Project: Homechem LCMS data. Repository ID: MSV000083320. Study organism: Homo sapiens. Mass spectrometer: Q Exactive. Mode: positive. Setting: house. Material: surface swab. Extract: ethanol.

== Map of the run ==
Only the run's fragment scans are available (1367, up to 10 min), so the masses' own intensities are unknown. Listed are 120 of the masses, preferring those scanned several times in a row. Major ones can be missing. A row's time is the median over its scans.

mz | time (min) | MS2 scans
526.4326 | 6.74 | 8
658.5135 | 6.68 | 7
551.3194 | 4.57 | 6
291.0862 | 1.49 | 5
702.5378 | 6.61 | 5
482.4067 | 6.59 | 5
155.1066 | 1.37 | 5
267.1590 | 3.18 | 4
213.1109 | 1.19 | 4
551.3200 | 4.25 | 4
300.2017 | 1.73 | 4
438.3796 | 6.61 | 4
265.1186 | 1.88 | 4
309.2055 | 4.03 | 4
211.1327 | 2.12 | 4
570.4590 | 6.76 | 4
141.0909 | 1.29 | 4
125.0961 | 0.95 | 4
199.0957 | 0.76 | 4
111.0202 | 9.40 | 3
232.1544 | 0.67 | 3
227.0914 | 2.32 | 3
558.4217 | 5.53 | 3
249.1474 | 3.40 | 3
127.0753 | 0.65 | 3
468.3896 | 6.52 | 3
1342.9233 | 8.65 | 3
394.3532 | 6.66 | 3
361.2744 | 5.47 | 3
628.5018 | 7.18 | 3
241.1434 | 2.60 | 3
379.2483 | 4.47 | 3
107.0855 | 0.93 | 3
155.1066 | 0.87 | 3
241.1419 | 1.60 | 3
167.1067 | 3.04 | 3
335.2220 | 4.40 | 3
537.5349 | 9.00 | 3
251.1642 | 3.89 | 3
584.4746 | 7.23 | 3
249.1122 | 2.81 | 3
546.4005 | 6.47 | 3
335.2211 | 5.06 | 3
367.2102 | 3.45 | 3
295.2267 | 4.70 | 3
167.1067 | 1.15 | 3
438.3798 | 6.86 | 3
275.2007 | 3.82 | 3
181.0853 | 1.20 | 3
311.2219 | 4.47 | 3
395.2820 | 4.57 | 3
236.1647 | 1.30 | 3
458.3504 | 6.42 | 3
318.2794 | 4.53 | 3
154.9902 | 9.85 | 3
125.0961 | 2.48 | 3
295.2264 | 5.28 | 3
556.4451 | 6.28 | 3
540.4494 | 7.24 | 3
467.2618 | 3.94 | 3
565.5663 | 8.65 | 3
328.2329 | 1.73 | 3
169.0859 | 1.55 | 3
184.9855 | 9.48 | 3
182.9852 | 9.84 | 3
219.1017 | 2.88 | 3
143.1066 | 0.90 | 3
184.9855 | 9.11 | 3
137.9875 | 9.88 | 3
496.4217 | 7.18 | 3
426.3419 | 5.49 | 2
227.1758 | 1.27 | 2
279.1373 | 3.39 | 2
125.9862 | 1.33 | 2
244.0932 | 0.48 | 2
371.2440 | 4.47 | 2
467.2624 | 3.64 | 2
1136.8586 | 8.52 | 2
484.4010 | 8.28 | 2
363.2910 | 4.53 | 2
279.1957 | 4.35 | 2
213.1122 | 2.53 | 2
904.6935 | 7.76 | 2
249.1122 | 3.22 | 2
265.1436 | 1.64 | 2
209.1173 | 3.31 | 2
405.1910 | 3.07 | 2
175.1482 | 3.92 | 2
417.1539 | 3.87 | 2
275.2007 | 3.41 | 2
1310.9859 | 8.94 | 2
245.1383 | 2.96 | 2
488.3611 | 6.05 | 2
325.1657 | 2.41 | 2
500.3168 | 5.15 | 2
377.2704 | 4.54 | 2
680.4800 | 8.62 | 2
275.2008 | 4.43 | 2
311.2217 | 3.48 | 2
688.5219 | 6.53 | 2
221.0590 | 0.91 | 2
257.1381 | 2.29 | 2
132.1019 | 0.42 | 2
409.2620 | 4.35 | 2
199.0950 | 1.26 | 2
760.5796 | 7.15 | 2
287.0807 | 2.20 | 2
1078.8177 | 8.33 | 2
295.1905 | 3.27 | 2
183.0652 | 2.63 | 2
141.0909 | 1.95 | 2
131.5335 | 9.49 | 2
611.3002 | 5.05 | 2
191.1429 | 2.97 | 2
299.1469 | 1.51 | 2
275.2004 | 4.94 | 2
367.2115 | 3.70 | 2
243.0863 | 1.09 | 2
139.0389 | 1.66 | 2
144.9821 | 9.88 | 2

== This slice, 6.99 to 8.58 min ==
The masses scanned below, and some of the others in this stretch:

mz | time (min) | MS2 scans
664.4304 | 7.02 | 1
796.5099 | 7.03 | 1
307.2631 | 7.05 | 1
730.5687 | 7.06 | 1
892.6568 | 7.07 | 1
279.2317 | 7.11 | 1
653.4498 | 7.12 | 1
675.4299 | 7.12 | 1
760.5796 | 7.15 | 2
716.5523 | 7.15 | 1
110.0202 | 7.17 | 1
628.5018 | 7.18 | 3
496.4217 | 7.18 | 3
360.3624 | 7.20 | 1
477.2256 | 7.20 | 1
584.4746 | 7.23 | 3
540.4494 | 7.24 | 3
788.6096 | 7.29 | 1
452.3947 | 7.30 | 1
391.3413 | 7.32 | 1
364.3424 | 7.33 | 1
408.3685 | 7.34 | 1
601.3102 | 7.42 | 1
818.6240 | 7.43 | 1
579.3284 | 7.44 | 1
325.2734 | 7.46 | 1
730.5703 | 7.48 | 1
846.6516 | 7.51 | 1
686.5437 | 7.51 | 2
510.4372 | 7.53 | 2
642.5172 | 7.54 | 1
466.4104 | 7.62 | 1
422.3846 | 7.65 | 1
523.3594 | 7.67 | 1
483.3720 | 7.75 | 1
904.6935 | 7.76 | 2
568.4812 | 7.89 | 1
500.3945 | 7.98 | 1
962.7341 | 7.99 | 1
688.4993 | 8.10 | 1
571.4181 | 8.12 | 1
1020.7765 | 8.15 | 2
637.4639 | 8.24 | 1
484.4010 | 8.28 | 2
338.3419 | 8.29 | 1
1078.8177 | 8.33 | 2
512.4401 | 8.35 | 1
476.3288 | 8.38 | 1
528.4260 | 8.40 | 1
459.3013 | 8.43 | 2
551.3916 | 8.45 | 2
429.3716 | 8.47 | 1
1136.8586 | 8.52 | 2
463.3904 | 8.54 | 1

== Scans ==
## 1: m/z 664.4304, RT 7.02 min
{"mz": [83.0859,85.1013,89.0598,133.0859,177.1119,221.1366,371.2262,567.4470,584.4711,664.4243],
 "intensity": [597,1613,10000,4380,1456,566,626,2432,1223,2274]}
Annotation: Tentatively CCCCCCCCCCCCCCOCCOCCOCCOCCOCCOCCOCCOCCOS(=O)(=O)O or a related isomer (C30H62O12S, [M+NH4]+). Likely class: Organic sulfuric acids and derivatives.
Assigned peaks: 83.0859 = C6H11+; 85.1013 = C6H13+; 89.0598 = C4H9O2+; 133.0859 = C6H13O3+; 177.1119 = C8H17O4+; 221.1366 = C14H21S+; 371.2262 = C16H35O9+; 567.4470 = C30H63O9+; 664.4243 = precursor

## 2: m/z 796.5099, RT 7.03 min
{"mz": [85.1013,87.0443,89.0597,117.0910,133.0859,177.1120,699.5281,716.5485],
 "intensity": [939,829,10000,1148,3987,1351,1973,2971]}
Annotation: Tentatively CCCCCCCCCCCCCCOCCOCCOCCOCCOCCOCCOCCOCCOCCOCCOCCOS(=O)(=O)O or a related isomer (C36H74O15S, [M+NH4]+).
Assigned peaks: 85.1013 = C6H13+; 87.0443 = C4H7O2+; 89.0597 = C4H9O2+; 117.0910 = C6H13O2+; 133.0859 = C6H13O3+; 177.1120 = C8H17O4+

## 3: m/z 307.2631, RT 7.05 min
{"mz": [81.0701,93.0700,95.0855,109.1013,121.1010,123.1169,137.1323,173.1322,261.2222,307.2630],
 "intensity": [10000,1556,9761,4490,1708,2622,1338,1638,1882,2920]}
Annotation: C20H35O2+; most likely C20H34O2 as [M+H]+. No structure assigned. Likely class: Fatty Acyls.
Assigned peaks: 81.0701 = C6H9+; 93.0700 = C7H9+; 95.0855 = C7H11+; 109.1013 = C8H13+; 121.1010 = C9H13+; 123.1169 = C9H15+; 137.1323 = C10H17+; 261.2222 = C18H29O+; 307.2630 = precursor

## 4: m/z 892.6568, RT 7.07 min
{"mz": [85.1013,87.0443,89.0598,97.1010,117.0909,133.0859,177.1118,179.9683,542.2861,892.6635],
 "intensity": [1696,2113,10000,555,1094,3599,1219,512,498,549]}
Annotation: Tentatively CCCCCCCCCCCCCCOCCOCCOCCOCCOCCOCCOCCOCCOCCOCCOCCOCCOCCOCCOCCO or a related isomer (C44H90O16, [M+NH4]+).
Possible structures for C44H90O16 [M+NH4]+ (probability): 33% CCCCCCCCCCCCCCOCCOCCOCCOCCOCCOCCOCCOCCOCCOCCOCCOCCOCCOCCOCCO; 67% none of these
Assigned peaks: 85.1013 = C6H13+; 87.0443 = C4H7O2+; 89.0598 = C4H9O2+; 97.1010 = C7H13+; 117.0909 = C6H13O2+; 133.0859 = C6H13O3+; 177.1118 = C8H17O4+; 892.6635 = precursor

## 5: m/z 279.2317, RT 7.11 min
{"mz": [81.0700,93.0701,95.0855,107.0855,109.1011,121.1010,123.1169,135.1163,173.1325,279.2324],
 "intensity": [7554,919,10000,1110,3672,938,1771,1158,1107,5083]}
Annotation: Probably FA 18:3, C18H30O2, as [M+H]+.
Assigned peaks: 81.0700 = C6H9+; 93.0701 = C7H9+; 95.0855 = C7H11+; 107.0855 = C8H11+; 109.1011 = C8H13+; 121.1010 = C9H13+; 123.1169 = C9H15+; 135.1163 = C10H15+; 279.2324 = precursor

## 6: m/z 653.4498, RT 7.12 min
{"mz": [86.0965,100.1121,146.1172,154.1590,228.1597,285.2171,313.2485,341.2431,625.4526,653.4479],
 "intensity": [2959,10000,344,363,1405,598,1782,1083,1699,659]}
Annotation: Tentatively Sporidesmolide II, CCC(C)C1N=C(O)C(C(C)C)OC(=O)C(CC(C)C)N(C)C(=O)C(C(C)C)N=C(O)C(C(C)C)OC(=O)C(CC(C)C)N=C1O or a related isomer (C34H60N4O8, [M+H]+). Likely class: Peptidomimetics.
Assigned peaks: 86.0965 = C5H12N+; 100.1121 = C6H14N+; 228.1597 = C12H22NO3+; 285.2171 = C15H29N2O3+; 313.2485 = C17H33N2O3+; 341.2431 = C18H33N2O4+; 625.4526 = C33H61N4O7+; 653.4479 = precursor

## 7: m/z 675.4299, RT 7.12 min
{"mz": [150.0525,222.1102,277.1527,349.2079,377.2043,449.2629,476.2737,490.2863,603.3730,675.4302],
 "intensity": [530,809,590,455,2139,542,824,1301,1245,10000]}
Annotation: Appears at about the same time as scan 6, and together they fit one molecule, C34H60N4O8, as [M+H]+ there and [M+Na]+ here. That would make the ion C34H60N4NaO8+.
Assigned peaks: 150.0525 = C6H9NNaO2+; 222.1102 = C10H17NNaO3+; 277.1527 = C13H22N2NaO3+; 349.2079 = C14H29N4O6+; 449.2629 = C22H38N2NaO6+; 476.2737 = C23H39N3NaO6+; 675.4302 = precursor

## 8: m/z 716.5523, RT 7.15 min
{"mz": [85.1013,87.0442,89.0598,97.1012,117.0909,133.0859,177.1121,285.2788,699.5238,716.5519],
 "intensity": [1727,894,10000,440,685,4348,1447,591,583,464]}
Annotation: Tentatively CCCCCCCCCCCCCCOCCOCCOCCOCCOCCOCCOCCOCCOCCOCCOCCO or a related isomer (C36H74O12, [M+NH4]+). Likely class: Organooxygen compounds.
Assigned peaks: 85.1013 = C6H13+; 87.0442 = C4H7O2+; 89.0598 = C4H9O2+; 97.1012 = C7H13+; 117.0909 = C6H13O2+; 133.0859 = C6H13O3+; 177.1121 = C8H17O4+; 285.2788 = C18H37O2+; 699.5238 = C36H75O12+; 716.5519 = precursor

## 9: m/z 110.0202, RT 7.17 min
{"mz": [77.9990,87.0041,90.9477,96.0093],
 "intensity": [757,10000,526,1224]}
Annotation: Reads as inorganic or metal-containing ion.

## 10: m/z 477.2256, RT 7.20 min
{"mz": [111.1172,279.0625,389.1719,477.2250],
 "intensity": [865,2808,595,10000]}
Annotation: C27H34NaO6+; most likely C27H34O6 as [M+Na]+. No structure assigned.
Possible structures for C27H34O6 [M+Na]+ (probability): 48% CC(C)C(=O)OCC(C)(C)C(OC(=O)c1ccccc1C(=O)OCc1ccccc1)C(C)C; 3% CC(C)C(=O)OC(C)(C)CC(C)(C)COC(=O)c1ccccc1C(=O)OCc1ccccc1; 49% none of these
Assigned peaks: 111.1172 = C8H15+; 279.0625 = C15H12NaO4+; 389.1719 = C23H26NaO4+; 477.2250 = precursor

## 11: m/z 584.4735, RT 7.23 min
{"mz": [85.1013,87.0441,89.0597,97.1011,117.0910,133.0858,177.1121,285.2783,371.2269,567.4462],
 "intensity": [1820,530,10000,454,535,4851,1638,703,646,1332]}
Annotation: Tentatively CCCCCCCCCCCCCCOCCOCCOCCOCCOCCOCCOCCOCCO or a related isomer (C30H62O9, [M+NH4]+). Likely class: Organooxygen compounds.
Assigned peaks: 85.1013 = C6H13+; 87.0441 = C4H7O2+; 89.0597 = C4H9O2+; 97.1011 = C7H13+; 117.0910 = C6H13O2+; 133.0858 = C6H13O3+; 177.1121 = C8H17O4+; 285.2783 = C18H37O2+; 371.2269 = C16H35O9+; 567.4462 = C30H63O9+

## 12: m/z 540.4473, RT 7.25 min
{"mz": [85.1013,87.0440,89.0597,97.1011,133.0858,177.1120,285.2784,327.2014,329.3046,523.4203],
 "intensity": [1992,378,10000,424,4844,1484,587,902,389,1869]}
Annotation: Tentatively CCCCCCCCCCCCCCOCCOCCOCCOCCOCCOCCOCCO or a related isomer (C28H58O8, [M+NH4]+). Likely class: Organooxygen compounds.
Assigned peaks: 85.1013 = C6H13+; 97.1011 = C7H13+; 285.2784 = C18H37O2+; 327.2014 = C14H31O8+; 523.4203 = C28H59O8+

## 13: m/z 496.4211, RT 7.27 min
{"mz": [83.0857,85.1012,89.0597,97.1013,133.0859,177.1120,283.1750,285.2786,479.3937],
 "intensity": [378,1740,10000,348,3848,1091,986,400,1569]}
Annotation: Tentatively 3,6,9,12,15,18-Hexaoxadotriacontan-1-ol, CCCCCCCCCCCCCCOCCOCCOCCOCCOCCOCCO or a related isomer (C26H54O7, [M+NH4]+). Likely class: Organooxygen compounds.
Assigned peaks: 85.1012 = C6H13+; 283.1750 = C12H27O7+; 479.3937 = C26H55O7+

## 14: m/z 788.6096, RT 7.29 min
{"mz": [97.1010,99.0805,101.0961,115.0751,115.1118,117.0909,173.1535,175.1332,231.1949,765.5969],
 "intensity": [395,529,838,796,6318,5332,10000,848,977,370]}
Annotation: C40H86NO13+; most likely C40H82O13 as [M+NH4]+. No structure assigned. Likely class: Organooxygen compounds.
Possible structures for C40H82O13 [M+NH4]+ (probability): 49% CCCCOCC(C)OCC(C)OCC(C)OCC(C)OCC(C)OCC(C)OCC(C)OCC(C)OCC(C)OCC(C)OCC(C)OCC(C)O; 15% CCCCOC(C)COC(C)COC(C)COC(C)COC(C)COC(C)COC(C)COC(C)COC(C)COC(C)COC(C)COC(C)CO; 36% none of these
Assigned peaks: 99.0805 = C6H11O+; 101.0961 = C6H13O+; 115.0751 = C6H11O2+; 115.1118 = C7H15O+; 117.0909 = C6H13O2+; 173.1535 = C10H21O2+; 175.1332 = C9H19O3+; 231.1949 = C13H27O3+

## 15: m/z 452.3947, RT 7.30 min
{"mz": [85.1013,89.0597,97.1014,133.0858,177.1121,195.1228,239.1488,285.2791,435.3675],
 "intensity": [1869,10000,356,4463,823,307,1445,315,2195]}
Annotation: Likely CCCCCCCCCCCCCCOCCOCCOCCOCCOCCO or a close isomer (C24H50O6, [M+NH4]+). Likely class: Organooxygen compounds.
Assigned peaks: 85.1013 = C6H13+; 239.1488 = C10H23O6+; 435.3675 = C24H51O6+

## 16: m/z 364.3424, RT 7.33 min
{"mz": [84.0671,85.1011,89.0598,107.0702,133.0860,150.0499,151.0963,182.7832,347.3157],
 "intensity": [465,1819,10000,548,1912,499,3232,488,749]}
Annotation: Tentatively 2-[2-(2-tetradecoxyethoxy)ethoxy]ethanol, CCCCCCCCCCCCCCOCCOCCOCCO or a related isomer (C20H42O4, [M+NH4]+). Likely class: Organooxygen compounds.
Assigned peaks: 85.1011 = C6H13+; 107.0702 = C4H11O3+; 151.0963 = C6H15O4+; 347.3157 = C20H43O4+

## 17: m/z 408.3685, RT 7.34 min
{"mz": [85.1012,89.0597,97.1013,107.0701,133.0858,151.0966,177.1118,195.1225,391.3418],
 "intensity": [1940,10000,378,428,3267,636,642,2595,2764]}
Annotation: Tentatively 2-[2-[2-(2-tetradecoxyethoxy)ethoxy]ethoxy]ethanol, CCCCCCCCCCCCCCOCCOCCOCCOCCO or a related isomer (C22H46O5, [M+NH4]+). Likely class: Organooxygen compounds.
Assigned peaks: 85.1012 = C6H13+; 107.0701 = C4H11O3+; 151.0966 = C6H15O4+; 195.1225 = C8H19O5+; 391.3418 = C22H47O5+

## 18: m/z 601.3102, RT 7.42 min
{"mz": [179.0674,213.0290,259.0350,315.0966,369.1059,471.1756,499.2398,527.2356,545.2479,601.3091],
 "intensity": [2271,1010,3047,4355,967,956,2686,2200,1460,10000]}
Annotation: C28H51NaO10P+; most likely C28H51O10P as [M+Na]+. No structure assigned. This scan alone may not settle the call.
Assigned peaks: 179.0674 = C8H12NaO3+; 213.0290 = C7H11NaO4P+; 259.0350 = C8H13NaO6P+; 315.0966 = C12H21NaO6P+; 471.1756 = C20H33NaO9P+; 545.2479 = C24H43NaO10P+; 601.3091 = precursor

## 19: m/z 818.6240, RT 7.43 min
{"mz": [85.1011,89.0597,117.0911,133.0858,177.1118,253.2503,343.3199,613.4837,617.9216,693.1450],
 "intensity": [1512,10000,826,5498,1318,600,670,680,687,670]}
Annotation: C41H88NO14+; most likely C41H84O14 as [M+NH4]+. No structure assigned.
Possible structures for C41H84O14 [M+NH4]+ (probability): 50% CCCCCCCCCCCCCCCOCCOCCOCCOCCOCCOCCOCCOCCOCCOCCOCCOCCOCCO; 50% none of these
Assigned peaks: 85.1011 = C6H13+; 89.0597 = C4H9O2+; 117.0911 = C6H13O2+; 133.0858 = C6H13O3+; 177.1118 = C8H17O4+; 343.3199 = C21H43O3+

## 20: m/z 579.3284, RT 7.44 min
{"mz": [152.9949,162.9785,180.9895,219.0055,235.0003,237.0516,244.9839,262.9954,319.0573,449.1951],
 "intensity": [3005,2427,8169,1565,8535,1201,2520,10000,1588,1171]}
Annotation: Comes out with scan 18, and the two masses fit one molecule, C28H51O10P, as [M+Na]+ there and [M+H]+ here. The ion is then C28H52O10P+.
Possible structures for C28H51O10P [M+H]+ (probability): 18% CCCCOC(=O)CC(C(=O)OCCCC)P(=O)(OCCCC)C(CC(=O)OCCCC)C(=O)OCCCC (in silico); 82% none of these
Assigned peaks: 152.9949 = C3H6O5P+; 162.9785 = C4H4O5P+; 180.9895 = C4H6O6P+; 219.0055 = C7H8O6P+; 235.0003 = C7H8O7P+; 237.0516 = C8H14O6P+; 244.9839 = C8H6O7P+; 262.9954 = C8H8O8P+

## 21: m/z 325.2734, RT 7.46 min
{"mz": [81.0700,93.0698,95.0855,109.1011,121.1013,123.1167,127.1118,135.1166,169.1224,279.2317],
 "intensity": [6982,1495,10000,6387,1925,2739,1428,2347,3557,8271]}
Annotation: C20H37O3+; most likely C20H36O3 as [M+H]+. No structure assigned. Likely class: Fatty Acyls.
Assigned peaks: 81.0700 = C6H9+; 93.0698 = C7H9+; 95.0855 = C7H11+; 109.1011 = C8H13+; 121.1013 = C9H13+; 123.1167 = C9H15+; 127.1118 = C8H15O+; 135.1166 = C10H15+; 169.1224 = C10H17O2+; 279.2317 = C18H31O2+

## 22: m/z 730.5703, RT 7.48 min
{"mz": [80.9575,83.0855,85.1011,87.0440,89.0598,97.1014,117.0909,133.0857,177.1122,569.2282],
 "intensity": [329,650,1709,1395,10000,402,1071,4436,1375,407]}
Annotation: Tentatively CCCCCCCCCCCCCCCOCCOCCOCCOCCOCCOCCOCCOCCOCCOCCOCCO or a related isomer (C37H76O12, [M+NH4]+). Likely class: Organooxygen compounds.
Possible structures for C37H76O12 [M+NH4]+ (probability): 41% CCCCCCCCCCCCCCCOCCOCCOCCOCCOCCOCCOCCOCCOCCOCCOCCO; 59% none of these
Assigned peaks: 83.0855 = C6H11+; 85.1011 = C6H13+; 87.0440 = C4H7O2+; 89.0598 = C4H9O2+; 97.1014 = C7H13+; 117.0909 = C6H13O2+; 133.0857 = C6H13O3+; 177.1122 = C8H17O4+

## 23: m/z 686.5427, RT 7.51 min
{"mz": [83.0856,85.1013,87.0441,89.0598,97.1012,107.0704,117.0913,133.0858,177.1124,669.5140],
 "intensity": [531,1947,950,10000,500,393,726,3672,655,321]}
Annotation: C35H76NO11+; most likely C35H72O11 as [M+NH4]+. No structure assigned. This scan alone may not settle the call.
Assigned peaks: 83.0856 = C6H11+; 85.1013 = C6H13+; 87.0441 = C4H7O2+; 89.0598 = C4H9O2+; 97.1012 = C7H13+; 117.0913 = C6H13O2+; 133.0858 = C6H13O3+; 177.1124 = C8H17O4+

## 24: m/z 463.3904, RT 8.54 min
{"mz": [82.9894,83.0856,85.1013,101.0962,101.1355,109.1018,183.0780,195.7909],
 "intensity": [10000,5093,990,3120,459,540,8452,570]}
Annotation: Ion formula probably C26H56O4P+.
Possible structures for C26H55O4P [M+H]+ (probability): 13% 2-butoxyethyl bis(8-methylnonyl) phosphite, CCCCOCCOP(OCCCCCCCC(C)C)OCCCCCCCC(C)C; 3% 2-butoxyethyl didecyl phosphite, CCCCCCCCCCOP(OCCCCCCCCCC)OCCOCCCC; 3% CC(C)CCCCCCCOP(OCCCCCCO)OCCCCCCCC(C)C (in silico); 81% none of these
Assigned peaks: 82.9894 = H4O3P+; 83.0856 = C6H11+; 85.1013 = C6H13+; 101.0962 = C6H13O+; 109.1018 = C8H13+; 183.0780 = C6H16O4P+

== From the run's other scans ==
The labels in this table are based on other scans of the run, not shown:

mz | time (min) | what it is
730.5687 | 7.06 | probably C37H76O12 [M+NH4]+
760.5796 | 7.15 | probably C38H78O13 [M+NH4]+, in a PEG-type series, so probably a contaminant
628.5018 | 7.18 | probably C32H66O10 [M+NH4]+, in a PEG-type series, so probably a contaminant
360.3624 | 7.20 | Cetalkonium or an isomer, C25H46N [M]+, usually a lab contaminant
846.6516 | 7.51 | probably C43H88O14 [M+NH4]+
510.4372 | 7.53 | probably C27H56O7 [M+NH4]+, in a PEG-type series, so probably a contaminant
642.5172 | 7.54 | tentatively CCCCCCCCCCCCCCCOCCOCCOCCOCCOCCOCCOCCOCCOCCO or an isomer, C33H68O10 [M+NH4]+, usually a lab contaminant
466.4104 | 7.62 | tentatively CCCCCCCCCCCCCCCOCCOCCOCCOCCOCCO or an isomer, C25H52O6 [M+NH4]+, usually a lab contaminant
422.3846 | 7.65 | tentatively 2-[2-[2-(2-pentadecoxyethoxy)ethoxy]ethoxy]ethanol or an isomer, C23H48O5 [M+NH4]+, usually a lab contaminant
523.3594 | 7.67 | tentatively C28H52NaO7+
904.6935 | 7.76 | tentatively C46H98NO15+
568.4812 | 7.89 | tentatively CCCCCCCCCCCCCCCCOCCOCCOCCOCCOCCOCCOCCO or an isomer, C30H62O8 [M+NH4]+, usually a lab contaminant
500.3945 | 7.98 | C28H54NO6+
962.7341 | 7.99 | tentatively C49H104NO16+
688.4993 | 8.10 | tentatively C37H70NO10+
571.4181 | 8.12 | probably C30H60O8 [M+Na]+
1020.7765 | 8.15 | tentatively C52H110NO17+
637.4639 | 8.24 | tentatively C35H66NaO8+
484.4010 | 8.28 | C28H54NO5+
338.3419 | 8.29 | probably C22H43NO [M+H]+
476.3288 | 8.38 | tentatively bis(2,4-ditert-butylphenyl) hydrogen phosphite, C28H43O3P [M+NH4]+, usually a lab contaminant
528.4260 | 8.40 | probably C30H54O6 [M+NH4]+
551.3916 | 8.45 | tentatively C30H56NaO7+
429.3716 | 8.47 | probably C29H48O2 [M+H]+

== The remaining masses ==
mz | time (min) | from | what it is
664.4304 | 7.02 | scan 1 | tentatively CCCCCCCCCCCCCCOCCOCCOCCOCCOCCOCCOCCOCCOS(=O)(=O)O or an isomer, C30H62O12S [M+NH4]+, usually a lab contaminant
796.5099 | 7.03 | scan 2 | tentatively CCCCCCCCCCCCCCOCCOCCOCCOCCOCCOCCOCCOCCOCCOCCOCCOS(=O)(=O)O or an isomer, C36H74O15S [M+NH4]+, usually a lab contaminant
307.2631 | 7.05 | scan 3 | probably C20H34O2 [M+H]+
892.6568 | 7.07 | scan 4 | tentatively CCCCCCCCCCCCCCOCCOCCOCCOCCOCCOCCOCCOCCOCCOCCOCCOCCOCCOCCOCCO or an isomer, C44H90O16 [M+NH4]+, usually a lab contaminant
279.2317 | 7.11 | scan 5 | likely FA 18:3, C18H30O2 [M+H]+
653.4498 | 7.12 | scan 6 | tentatively Sporidesmolide II or an isomer, C34H60N4O8 [M+H]+
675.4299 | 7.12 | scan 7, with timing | probably [M+Na]+ of the molecule that gives 653.4498 (tentatively Sporidesmolide II or an isomer)
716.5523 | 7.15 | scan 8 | tentatively CCCCCCCCCCCCCCOCCOCCOCCOCCOCCOCCOCCOCCOCCOCCOCCO or an isomer, C36H74O12 [M+NH4]+, usually a lab contaminant
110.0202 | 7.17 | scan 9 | probably an inorganic or metal-containing ion
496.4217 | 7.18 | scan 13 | tentatively 3,6,9,12,15,18-Hexaoxadotriacontan-1-ol or an isomer, C26H54O7 [M+NH4]+, usually a lab contaminant
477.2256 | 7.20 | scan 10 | probably C27H34O6 [M+Na]+
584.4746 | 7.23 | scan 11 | tentatively CCCCCCCCCCCCCCOCCOCCOCCOCCOCCOCCOCCOCCO or an isomer, C30H62O9 [M+NH4]+, usually a lab contaminant
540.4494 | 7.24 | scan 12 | tentatively CCCCCCCCCCCCCCOCCOCCOCCOCCOCCOCCOCCO or an isomer, C28H58O8 [M+NH4]+, usually a lab contaminant
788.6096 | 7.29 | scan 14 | probably C40H82O13 [M+NH4]+
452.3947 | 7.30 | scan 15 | likely CCCCCCCCCCCCCCOCCOCCOCCOCCOCCO or an isomer, C24H50O6 [M+NH4]+, usually a lab contaminant
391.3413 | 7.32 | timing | probably [M+H]+ of the molecule that gives 408.3685 (C22H46O5), usually a lab contaminant
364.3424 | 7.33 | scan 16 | tentatively 2-[2-(2-tetradecoxyethoxy)ethoxy]ethanol or an isomer, C20H42O4 [M+NH4]+, usually a lab contaminant
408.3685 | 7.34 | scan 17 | tentatively 2-[2-[2-(2-tetradecoxyethoxy)ethoxy]ethoxy]ethanol or an isomer, C22H46O5 [M+NH4]+, usually a lab contaminant
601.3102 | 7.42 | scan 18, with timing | probably [M+Na]+ of the molecule that gives 579.3284 (C28H51O10P)
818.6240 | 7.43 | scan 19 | probably C41H84O14 [M+NH4]+
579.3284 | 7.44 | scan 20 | probably C28H51O10P [M+H]+
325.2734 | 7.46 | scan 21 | probably C20H36O3 [M+H]+
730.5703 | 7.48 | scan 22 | tentatively CCCCCCCCCCCCCCCOCCOCCOCCOCCOCCOCCOCCOCCOCCOCCOCCO or an isomer, C37H76O12 [M+NH4]+, usually a lab contaminant
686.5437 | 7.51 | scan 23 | probably C35H72O11 [M+NH4]+, in a PEG-type series, so probably a contaminant
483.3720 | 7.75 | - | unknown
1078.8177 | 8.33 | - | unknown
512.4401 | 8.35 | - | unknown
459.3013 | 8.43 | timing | probably [M+H]+ of the molecule that gives 476.3288 (C28H43O3P), usually a lab contaminant
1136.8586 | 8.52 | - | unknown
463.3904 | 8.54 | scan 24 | tentatively C26H56O4P+

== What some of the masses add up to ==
- At 7.12 min, 2 masses probably come from one molecule, tentatively Sporidesmolide II or an isomer (C34H60N4O8): 653.4498 [M+H]+ and 675.4299 [M+Na]+.
- At 7.34 min, 2 masses probably come from one molecule, tentatively 2-[2-[2-(2-tetradecoxyethoxy)ethoxy]ethoxy]ethanol or an isomer (C22H46O5), usually a lab contaminant: 408.3685 [M+NH4]+ and 391.3413 [M+H]+.
- At 7.44 min, 2 masses probably come from one molecule, C28H51O10P: 579.3284 [M+H]+ and 601.3102 [M+Na]+.
- At 8.38 min, 2 masses probably come from one molecule, tentatively bis(2,4-ditert-butylphenyl) hydrogen phosphite (C28H43O3P), usually a lab contaminant: 476.3288 [M+NH4]+ and 459.3013 [M+H]+.